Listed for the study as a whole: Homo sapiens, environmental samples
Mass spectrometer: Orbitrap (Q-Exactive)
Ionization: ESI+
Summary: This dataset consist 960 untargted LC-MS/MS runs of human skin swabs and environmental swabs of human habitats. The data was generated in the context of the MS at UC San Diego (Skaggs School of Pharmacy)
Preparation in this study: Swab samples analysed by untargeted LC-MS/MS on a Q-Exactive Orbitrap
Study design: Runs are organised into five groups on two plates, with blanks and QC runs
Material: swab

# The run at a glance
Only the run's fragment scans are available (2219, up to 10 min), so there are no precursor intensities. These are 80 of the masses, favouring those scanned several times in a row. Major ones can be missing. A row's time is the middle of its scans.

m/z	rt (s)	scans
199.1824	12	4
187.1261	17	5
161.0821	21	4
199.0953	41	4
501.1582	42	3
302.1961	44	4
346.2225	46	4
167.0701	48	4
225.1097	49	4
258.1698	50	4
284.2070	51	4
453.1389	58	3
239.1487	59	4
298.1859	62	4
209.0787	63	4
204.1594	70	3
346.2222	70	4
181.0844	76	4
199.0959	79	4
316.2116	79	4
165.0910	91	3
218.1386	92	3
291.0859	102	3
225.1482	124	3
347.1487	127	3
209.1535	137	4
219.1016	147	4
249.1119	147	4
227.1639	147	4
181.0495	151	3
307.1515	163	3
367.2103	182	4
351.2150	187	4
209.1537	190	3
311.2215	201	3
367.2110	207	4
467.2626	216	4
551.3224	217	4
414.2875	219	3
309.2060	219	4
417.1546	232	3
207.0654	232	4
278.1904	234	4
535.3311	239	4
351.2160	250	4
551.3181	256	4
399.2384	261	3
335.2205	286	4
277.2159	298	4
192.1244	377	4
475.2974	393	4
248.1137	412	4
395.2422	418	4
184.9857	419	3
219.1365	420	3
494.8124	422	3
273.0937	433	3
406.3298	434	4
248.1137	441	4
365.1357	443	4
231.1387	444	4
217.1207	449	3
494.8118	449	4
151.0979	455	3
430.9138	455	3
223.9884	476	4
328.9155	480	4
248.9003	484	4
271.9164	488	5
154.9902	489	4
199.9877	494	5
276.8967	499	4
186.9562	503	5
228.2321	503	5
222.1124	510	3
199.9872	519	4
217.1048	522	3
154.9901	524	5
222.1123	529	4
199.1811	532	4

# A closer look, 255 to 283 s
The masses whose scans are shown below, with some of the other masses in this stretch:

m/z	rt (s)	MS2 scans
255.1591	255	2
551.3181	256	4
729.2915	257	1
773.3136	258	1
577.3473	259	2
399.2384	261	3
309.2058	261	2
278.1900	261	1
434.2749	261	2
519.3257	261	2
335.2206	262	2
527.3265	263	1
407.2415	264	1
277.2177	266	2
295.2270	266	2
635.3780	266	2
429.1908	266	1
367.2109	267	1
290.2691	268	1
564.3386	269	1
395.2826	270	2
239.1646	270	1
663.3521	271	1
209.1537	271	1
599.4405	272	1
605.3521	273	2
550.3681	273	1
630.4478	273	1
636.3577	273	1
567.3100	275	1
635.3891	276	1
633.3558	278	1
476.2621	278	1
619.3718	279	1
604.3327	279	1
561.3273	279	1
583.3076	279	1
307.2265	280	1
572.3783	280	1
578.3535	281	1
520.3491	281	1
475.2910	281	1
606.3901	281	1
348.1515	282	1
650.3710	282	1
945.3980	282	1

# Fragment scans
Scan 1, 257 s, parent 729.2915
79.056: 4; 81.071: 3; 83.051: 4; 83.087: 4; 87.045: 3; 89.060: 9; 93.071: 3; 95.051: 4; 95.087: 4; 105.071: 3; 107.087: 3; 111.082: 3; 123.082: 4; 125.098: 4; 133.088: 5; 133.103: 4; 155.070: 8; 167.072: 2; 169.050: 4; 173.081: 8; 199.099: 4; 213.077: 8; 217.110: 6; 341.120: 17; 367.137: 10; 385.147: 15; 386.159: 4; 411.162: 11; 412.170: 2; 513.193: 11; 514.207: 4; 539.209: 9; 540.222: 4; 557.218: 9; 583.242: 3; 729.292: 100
Ion C32H50NaO17+, likely [M+Na]+ of C32H50O17; structure open.
Fragment ions: m/z 87.045 C4H7O2+ | m/z 89.060 C4H9O2+ | m/z 105.071 C8H9+ | m/z 107.087 C8H11+ | m/z 155.070 C8H11O3+ | m/z 169.050 C8H9O4+ | m/z 173.081 C8H13O4+ | m/z 213.077 C10H13O5+ | m/z 341.120 C14H22NaO8+ | m/z 367.137 C16H24NaO8+ | m/z 385.147 C16H26NaO9+ | m/z 386.159 C18H26O9+• | m/z 411.162 C18H28NaO9+ | m/z 412.170 C18H29NaO9+• | m/z 513.193 C22H34NaO12+ | m/z 514.207 C24H34O12+• | m/z 540.222 C26H36O12+• | m/z 583.242 C28H39O13+ | m/z 729.292 C32H50NaO17+ (precursor)

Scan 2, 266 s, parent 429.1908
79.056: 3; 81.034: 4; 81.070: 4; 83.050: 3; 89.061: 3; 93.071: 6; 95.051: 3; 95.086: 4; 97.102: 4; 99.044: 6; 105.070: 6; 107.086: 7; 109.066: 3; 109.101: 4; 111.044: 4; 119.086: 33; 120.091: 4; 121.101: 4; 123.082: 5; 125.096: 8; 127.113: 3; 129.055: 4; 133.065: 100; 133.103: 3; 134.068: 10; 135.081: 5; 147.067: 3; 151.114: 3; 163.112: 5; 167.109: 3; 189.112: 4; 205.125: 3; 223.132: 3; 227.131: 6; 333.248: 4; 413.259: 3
Ion formula C24H29O7+; adduct and structure open.
Fragment ions: m/z 81.070 C6H9+ | m/z 95.086 C7H11+ | m/z 97.102 C7H13+ | m/z 99.044 C5H7O2+ | m/z 105.070 C8H9+ | m/z 107.086 C8H11+ | m/z 109.101 C8H13+ | m/z 111.044 C6H7O2+ | m/z 119.086 C9H11+ | m/z 133.065 C9H9O+ | m/z 163.112 C11H15O+ | m/z 189.112 C9H17O4+

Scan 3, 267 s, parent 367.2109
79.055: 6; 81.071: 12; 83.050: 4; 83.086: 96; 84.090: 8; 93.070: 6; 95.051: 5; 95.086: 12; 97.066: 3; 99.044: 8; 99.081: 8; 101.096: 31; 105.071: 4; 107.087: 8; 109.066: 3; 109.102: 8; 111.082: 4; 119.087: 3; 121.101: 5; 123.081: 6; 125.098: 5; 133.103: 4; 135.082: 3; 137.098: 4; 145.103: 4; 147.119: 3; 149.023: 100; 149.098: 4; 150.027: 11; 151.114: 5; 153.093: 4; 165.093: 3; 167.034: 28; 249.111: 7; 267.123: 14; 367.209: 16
Ion C20H31O6+, likely [M+H]+ of C20H30O6; structure open.
Fragment ions: m/z 79.055 C6H7+ | m/z 81.071 C6H9+ | m/z 83.086 C6H11+ | m/z 93.070 C7H9+ | m/z 95.086 C7H11+ | m/z 99.044 C5H7O2+ | m/z 99.081 C6H11O+ | m/z 101.096 C6H13O+ | m/z 109.102 C8H13+ | m/z 121.101 C9H13+ | m/z 149.023 C8H5O3+ | m/z 167.034 C8H7O4+ | m/z 267.123 C14H19O5+ | m/z 367.209 C20H31O6+ (precursor)
Chance of each structure for C20H30O6 [M+H]+: 0.14 bis(6-hydroxyhexyl) benzene-1,3-dicarboxylate, O=C(OCCCCCCO)c1cccc(C(=O)OCCCCCCO)c1 | 0.07 bis(6-hydroxyhexyl) benzene-1,4-dicarboxylate, O=C(OCCCCCCO)c1ccc(C(=O)OCCCCCCO)cc1 | 0.79 other

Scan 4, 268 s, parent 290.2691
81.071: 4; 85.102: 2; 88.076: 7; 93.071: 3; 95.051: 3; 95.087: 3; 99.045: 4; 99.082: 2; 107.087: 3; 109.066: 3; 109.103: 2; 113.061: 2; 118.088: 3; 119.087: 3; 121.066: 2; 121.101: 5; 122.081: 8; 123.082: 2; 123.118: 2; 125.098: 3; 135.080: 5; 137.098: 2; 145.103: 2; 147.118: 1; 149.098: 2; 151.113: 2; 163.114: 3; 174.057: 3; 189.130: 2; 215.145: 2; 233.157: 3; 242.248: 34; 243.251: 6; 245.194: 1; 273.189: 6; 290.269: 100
Ion formula C16H36NO3+; adduct and structure open.
Fragment ions: m/z 81.071 C6H9+ | m/z 88.076 C4H10NO+ | m/z 113.061 C6H9O2+ | m/z 121.101 C9H13+ | m/z 122.081 C4H12NO3+ | m/z 151.113 C10H15O+ | m/z 242.248 C15H32NO+ | m/z 290.269 C16H36NO3+ (precursor)

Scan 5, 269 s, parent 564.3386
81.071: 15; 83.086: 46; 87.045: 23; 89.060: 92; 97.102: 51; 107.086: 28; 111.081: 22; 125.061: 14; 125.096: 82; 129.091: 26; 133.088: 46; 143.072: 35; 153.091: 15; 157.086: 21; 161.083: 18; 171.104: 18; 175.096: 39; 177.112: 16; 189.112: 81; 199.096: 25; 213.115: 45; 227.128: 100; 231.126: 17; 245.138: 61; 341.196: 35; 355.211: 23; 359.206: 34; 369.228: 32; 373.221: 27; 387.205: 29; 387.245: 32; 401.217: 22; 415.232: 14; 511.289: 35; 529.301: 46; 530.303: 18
Ion formula C27H50NO11+; adduct and structure open.
Fragment ions: m/z 81.071 C6H9+ | m/z 83.086 C6H11+ | m/z 87.045 C4H7O2+ | m/z 89.060 C4H9O2+ | m/z 97.102 C7H13+ | m/z 107.086 C8H11+ | m/z 111.081 C7H11O+ | m/z 129.091 C7H13O2+ | m/z 153.091 C9H13O2+ | m/z 157.086 C8H13O3+ | m/z 161.083 C10H11NO+• | m/z 171.104 C12H13N+• | m/z 175.096 C8H15O4+ | m/z 177.112 C8H17O4+ | m/z 189.112 C9H17O4+ | m/z 199.096 C10H15O4+ | m/z 213.115 C14H15NO+• | m/z 227.128 C12H19O4+ | m/z 231.126 C14H17NO2+• | m/z 245.138 C12H21O5+ | m/z 341.196 C18H29O6+ | m/z 355.211 C19H31O6+ | m/z 359.206 C18H31O7+ | m/z 369.228 C20H33O6+ | m/z 401.217 C20H33O8+ | m/z 415.232 C21H35O8+ | m/z 511.289 C27H43O9+ | m/z 529.301 C27H45O10+

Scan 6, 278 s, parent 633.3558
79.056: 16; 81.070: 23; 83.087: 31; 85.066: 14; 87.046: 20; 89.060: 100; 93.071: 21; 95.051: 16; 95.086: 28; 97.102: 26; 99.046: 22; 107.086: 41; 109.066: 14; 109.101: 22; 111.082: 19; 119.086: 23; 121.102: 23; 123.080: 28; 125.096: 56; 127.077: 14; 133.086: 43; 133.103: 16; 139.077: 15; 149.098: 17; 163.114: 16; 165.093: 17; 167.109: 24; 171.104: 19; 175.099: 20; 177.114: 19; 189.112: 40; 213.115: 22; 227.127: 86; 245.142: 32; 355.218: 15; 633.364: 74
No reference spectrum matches. Formula: undetermined. Low-mass fragments fit 133.086 C6H13O3+, 121.102 C9H13+, 119.086 C9H11+, 109.101 C8H13+, 107.086 C8H11+, 97.102 C7H13+, 95.086 C7H11+, 89.060 C4H9O2+, 81.070 C6H9+.

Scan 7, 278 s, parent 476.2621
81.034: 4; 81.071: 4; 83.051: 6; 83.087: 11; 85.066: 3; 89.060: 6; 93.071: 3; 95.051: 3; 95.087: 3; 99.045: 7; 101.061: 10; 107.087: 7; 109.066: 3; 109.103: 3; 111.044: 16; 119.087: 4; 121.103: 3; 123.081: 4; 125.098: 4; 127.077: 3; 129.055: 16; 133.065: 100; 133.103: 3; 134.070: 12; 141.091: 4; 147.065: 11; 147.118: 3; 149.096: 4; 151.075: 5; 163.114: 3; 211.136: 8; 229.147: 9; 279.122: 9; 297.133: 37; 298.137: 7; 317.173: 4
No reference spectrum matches. Candidate ion formulas, none certain: C24H39NNaO7+, score 0.16. Low-mass fragments fit 129.055 C6H9O3+, 111.044 C6H7O2+, 99.045 C5H7O2+, 89.060 C4H9O2+.

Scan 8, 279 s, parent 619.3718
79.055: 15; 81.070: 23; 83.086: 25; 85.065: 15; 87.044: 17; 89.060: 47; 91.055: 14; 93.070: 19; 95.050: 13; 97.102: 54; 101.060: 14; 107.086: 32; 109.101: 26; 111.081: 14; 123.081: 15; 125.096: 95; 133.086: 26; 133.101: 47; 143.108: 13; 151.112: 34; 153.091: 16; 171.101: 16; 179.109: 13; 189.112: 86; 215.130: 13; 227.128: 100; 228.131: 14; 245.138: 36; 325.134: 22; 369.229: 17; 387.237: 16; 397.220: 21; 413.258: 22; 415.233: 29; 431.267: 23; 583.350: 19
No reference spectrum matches. Formula: undetermined. Low-mass fragments fit 151.112 C10H15O+, 133.101 C10H13+, 133.086 C6H13O3+, 111.081 C7H11O+, 109.101 C8H13+, 107.086 C8H11+, 101.060 C5H9O2+, 97.102 C7H13+, 93.070 C7H9+, 91.055 C7H7+, 89.060 C4H9O2+, 87.044 C4H7O2+, 85.065 C5H9O+, 83.086 C6H11+, 81.070 C6H9+, 79.055 C6H7+.

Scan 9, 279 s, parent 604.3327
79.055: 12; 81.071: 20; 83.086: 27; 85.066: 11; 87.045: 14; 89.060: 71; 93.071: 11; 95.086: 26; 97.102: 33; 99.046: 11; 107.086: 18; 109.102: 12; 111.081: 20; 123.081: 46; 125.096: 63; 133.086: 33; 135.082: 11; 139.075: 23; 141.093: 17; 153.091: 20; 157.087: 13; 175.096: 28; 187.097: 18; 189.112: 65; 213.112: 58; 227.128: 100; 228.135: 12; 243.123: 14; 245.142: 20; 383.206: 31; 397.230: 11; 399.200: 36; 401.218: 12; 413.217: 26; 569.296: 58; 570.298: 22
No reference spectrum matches. Candidate ion formulas, none certain: C29H50NO12+, score 0.69. If C29H50NO12+: assigned ions: 569.296 C29H45O11+, 413.217 C21H33O8+, 401.218 C20H33O8+, 243.123 C12H19O5+, 227.128 C12H19O4+, 213.112 C11H17O4+, 189.112 C9H17O4+, 187.097 C9H15O4+, 175.096 C8H15O4+, 157.087 C8H13O3+, 153.091 C9H13O2+, 139.075 C8H11O2+, 133.086 C6H13O3+, 111.081 C7H11O+, 109.102 C8H13+, 107.086 C8H11+, 97.102 C7H13+, 95.086 C7H11+, 89.060 C4H9O2+, 87.045 C4H7O2+, 83.086 C6H11+, 81.071 C6H9+, 79.055 C6H7+. Losses from the precursor: H2O + NH3 to 569.296.

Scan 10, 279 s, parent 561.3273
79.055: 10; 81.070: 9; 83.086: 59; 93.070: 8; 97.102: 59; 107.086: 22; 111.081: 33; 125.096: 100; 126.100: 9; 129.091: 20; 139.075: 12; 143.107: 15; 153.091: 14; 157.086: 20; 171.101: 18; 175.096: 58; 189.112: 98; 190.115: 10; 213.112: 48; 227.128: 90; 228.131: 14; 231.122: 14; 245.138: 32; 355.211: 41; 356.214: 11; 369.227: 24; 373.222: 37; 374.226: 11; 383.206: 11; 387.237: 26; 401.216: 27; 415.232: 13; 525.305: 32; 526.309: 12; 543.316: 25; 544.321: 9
Ion formula probably C28H49O11+.
Fragment ions: m/z 79.055 C6H7+ | m/z 81.070 C6H9+ | m/z 83.086 C6H11+ | m/z 93.070 C7H9+ | m/z 97.102 C7H13+ | m/z 107.086 C8H11+ | m/z 111.081 C7H11O+ | m/z 129.091 C7H13O2+ | m/z 139.075 C8H11O2+ | m/z 143.107 C8H15O2+ | m/z 153.091 C9H13O2+ | m/z 157.086 C8H13O3+ | m/z 171.101 C9H15O3+ | m/z 175.096 C8H15O4+ | m/z 189.112 C9H17O4+ | m/z 213.112 C11H17O4+ | m/z 227.128 C12H19O4+ | m/z 231.122 C11H19O5+ | m/z 245.138 C12H21O5+ | m/z 355.211 C19H31O6+ | m/z 369.227 C20H33O6+ | m/z 373.222 C19H33O7+ | m/z 383.206 C20H31O7+ | m/z 387.237 C20H35O7+ | m/z 401.216 C20H33O8+ | m/z 415.232 C21H35O8+ | m/z 525.305 C28H45O9+ | m/z 543.316 C28H47O10+

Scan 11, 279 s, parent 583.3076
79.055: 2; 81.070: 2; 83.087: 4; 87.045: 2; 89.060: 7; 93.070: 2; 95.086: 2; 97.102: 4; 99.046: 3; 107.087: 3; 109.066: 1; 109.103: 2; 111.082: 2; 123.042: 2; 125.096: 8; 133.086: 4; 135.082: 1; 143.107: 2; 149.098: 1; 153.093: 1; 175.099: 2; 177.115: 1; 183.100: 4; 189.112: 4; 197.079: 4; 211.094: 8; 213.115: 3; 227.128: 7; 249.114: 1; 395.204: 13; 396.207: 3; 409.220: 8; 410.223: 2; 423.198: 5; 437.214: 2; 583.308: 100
Ion formula probably C28H48NaO11+.
Fragment ions: m/z 79.055 C6H7+ | m/z 81.070 C6H9+ | m/z 87.045 C4H7O2+ | m/z 89.060 C4H9O2+ | m/z 93.070 C7H9+ | m/z 95.086 C7H11+ | m/z 97.102 C7H13+ | m/z 123.042 C5H8NaO2+ | m/z 133.086 C6H13O3+ | m/z 143.107 C8H15O2+ | m/z 183.100 C8H16NaO3+ | m/z 189.112 C9H17O4+ | m/z 197.079 C8H14NaO4+ | m/z 211.094 C9H16NaO4+ | m/z 227.128 C12H19O4+ | m/z 395.204 C19H32NaO7+ | m/z 409.220 C20H34NaO7+ | m/z 437.214 C21H34NaO8+ | m/z 583.308 C28H48NaO11+ (precursor)

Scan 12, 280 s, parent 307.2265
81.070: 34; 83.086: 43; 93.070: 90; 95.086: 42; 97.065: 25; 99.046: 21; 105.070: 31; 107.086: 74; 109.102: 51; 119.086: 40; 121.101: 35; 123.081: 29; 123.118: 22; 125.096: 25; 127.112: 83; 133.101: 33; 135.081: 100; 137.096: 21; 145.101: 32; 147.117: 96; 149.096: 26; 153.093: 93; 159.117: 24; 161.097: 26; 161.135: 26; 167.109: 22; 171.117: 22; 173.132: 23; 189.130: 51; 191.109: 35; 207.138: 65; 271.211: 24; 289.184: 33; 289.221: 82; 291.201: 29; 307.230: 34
Ion C19H31O3+, likely [M+H]+ of C19H30O3; structure open.
Fragment ions: m/z 81.070 C6H9+ | m/z 83.086 C6H11+ | m/z 93.070 C7H9+ | m/z 95.086 C7H11+ | m/z 97.065 C6H9O+ | m/z 105.070 C8H9+ | m/z 107.086 C8H11+ | m/z 109.102 C8H13+ | m/z 119.086 C9H11+ | m/z 121.101 C9H13+ | m/z 127.112 C8H15O+ | m/z 133.101 C10H13+ | m/z 137.096 C9H13O+ | m/z 145.101 C11H13+ | m/z 147.117 C11H15+ | m/z 149.096 C10H13O+ | m/z 159.117 C12H15+ | m/z 161.097 C11H13O+ | m/z 173.132 C13H17+ | m/z 207.138 C13H19O2+ | m/z 307.230 C19H31O3+ (precursor)

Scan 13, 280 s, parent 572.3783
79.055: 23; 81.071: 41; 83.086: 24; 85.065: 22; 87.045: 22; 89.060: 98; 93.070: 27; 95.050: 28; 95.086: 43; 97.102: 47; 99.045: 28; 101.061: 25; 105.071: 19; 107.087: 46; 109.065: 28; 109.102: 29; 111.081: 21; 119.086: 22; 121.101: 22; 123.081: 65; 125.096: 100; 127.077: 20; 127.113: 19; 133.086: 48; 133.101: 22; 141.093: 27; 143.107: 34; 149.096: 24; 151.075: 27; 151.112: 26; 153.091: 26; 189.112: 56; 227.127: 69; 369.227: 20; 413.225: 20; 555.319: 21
Ion formula probably C30H54NO9+. This spectrum alone may not be enough to confirm it.
Fragment ions: m/z 79.055 C6H7+ | m/z 83.086 C6H11+ | m/z 85.065 C5H9O+ | m/z 87.045 C4H7O2+ | m/z 89.060 C4H9O2+ | m/z 93.070 C7H9+ | m/z 95.050 C6H7O+ | m/z 95.086 C7H11+ | m/z 97.102 C7H13+ | m/z 99.045 C5H7O2+ | m/z 109.065 C7H9O+ | m/z 109.102 C8H13+ | m/z 111.081 C7H11O+ | m/z 119.086 C9H11+ | m/z 121.101 C9H13+ | m/z 133.086 C6H13O3+ | m/z 133.101 C10H13+ | m/z 143.107 C8H15O2+ | m/z 149.096 C10H13O+ | m/z 151.075 C9H11O2+ | m/z 151.112 C10H15O+ | m/z 153.091 C9H13O2+ | m/z 189.112 C9H17O4+ | m/z 227.127 C12H19O4+ | m/z 369.227 C20H33O6+

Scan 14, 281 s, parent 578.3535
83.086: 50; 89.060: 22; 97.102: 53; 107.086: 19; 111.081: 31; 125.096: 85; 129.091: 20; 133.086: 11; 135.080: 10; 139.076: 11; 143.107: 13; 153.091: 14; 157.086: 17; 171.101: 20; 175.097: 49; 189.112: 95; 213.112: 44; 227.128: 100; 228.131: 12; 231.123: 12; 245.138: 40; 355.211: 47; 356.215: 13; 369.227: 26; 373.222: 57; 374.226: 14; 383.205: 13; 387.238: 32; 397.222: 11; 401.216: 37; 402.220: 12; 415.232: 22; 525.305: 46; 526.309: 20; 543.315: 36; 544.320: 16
Ion formula probably C28H52NO11+.
Fragment ions: m/z 83.086 C6H11+ | m/z 89.060 C4H9O2+ | m/z 97.102 C7H13+ | m/z 107.086 C8H11+ | m/z 111.081 C7H11O+ | m/z 129.091 C7H13O2+ | m/z 133.086 C6H13O3+ | m/z 139.076 C8H11O2+ | m/z 143.107 C8H15O2+ | m/z 153.091 C9H13O2+ | m/z 157.086 C8H13O3+ | m/z 171.101 C9H15O3+ | m/z 175.097 C8H15O4+ | m/z 189.112 C9H17O4+ | m/z 213.112 C11H17O4+ | m/z 227.128 C12H19O4+ | m/z 231.123 C11H19O5+ | m/z 245.138 C12H21O5+ | m/z 355.211 C19H31O6+ | m/z 369.227 C20H33O6+ | m/z 373.222 C19H33O7+ | m/z 387.238 C20H35O7+ | m/z 401.216 C20H33O8+ | m/z 415.232 C21H35O8+ | m/z 525.305 C28H45O9+

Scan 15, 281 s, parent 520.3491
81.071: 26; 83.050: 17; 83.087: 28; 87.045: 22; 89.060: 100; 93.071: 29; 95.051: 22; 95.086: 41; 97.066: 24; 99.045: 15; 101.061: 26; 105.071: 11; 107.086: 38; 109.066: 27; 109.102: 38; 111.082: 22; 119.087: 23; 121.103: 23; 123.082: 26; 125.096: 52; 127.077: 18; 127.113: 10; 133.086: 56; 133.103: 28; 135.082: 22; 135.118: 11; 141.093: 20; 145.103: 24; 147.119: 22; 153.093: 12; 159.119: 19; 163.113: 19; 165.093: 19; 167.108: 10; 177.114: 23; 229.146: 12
Ion formula probably C26H50NO9+. A better scan would help confirm this.

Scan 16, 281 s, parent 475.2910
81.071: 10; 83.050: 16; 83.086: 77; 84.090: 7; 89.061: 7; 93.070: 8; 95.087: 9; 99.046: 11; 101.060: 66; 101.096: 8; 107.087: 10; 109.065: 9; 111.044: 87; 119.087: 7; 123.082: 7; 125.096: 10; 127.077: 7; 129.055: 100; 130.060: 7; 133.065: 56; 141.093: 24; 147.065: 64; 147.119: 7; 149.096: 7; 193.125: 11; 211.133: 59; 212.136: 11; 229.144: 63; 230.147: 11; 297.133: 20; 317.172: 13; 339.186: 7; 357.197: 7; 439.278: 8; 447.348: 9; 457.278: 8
Ion formula probably C24H43O9+. Another ion of the same compound would help confirm this.
Fragment ions: m/z 81.071 C6H9+ | m/z 83.050 C5H7O+ | m/z 83.086 C6H11+ | m/z 93.070 C7H9+ | m/z 101.060 C5H9O2+ | m/z 101.096 C6H13O+ | m/z 109.065 C7H9O+ | m/z 111.044 C6H7O2+ | m/z 129.055 C6H9O3+ | m/z 133.065 C9H9O+ | m/z 147.065 C6H11O4+ | m/z 149.096 C10H13O+ | m/z 211.133 C12H19O3+ | m/z 229.144 C12H21O4+

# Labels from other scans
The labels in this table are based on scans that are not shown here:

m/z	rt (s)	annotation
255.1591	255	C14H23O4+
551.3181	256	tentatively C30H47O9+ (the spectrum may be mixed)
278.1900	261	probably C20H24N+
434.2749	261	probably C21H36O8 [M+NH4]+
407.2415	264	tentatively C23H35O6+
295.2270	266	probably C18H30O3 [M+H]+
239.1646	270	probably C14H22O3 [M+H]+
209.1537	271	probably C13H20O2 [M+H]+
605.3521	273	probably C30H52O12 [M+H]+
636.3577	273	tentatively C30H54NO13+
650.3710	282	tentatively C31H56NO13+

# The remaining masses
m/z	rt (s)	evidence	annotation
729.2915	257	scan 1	probably C32H50O17 [M+Na]+
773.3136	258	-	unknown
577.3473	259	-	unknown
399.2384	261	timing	probably [M+H-H2O]+ of the molecule that gives 434.2749 (C21H36O8)
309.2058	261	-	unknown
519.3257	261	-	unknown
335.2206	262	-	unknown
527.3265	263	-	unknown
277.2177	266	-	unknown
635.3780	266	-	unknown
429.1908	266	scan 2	C24H29O7+
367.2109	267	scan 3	probably C20H30O6 [M+H]+
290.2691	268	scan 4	C16H36NO3+
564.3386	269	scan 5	C27H50NO11+
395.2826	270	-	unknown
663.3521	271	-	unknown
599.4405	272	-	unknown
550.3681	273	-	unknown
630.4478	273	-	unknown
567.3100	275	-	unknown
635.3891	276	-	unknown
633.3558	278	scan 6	unknown
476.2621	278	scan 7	unknown
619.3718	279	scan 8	unknown
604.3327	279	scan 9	unknown
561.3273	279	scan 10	tentatively C28H49O11+
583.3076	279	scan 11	tentatively C28H48NaO11+
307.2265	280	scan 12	probably C19H30O3 [M+H]+
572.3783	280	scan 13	tentatively C30H54NO9+
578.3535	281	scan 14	tentatively C28H52NO11+
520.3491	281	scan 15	tentatively C26H50NO9+
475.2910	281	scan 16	tentatively C24H43O9+
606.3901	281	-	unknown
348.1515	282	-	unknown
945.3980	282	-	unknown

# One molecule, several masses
- At 261 s, 2 masses probably come from one molecule, C21H36O8: 434.2749 [M+NH4]+ and 399.2384 [M+H-H2O]+.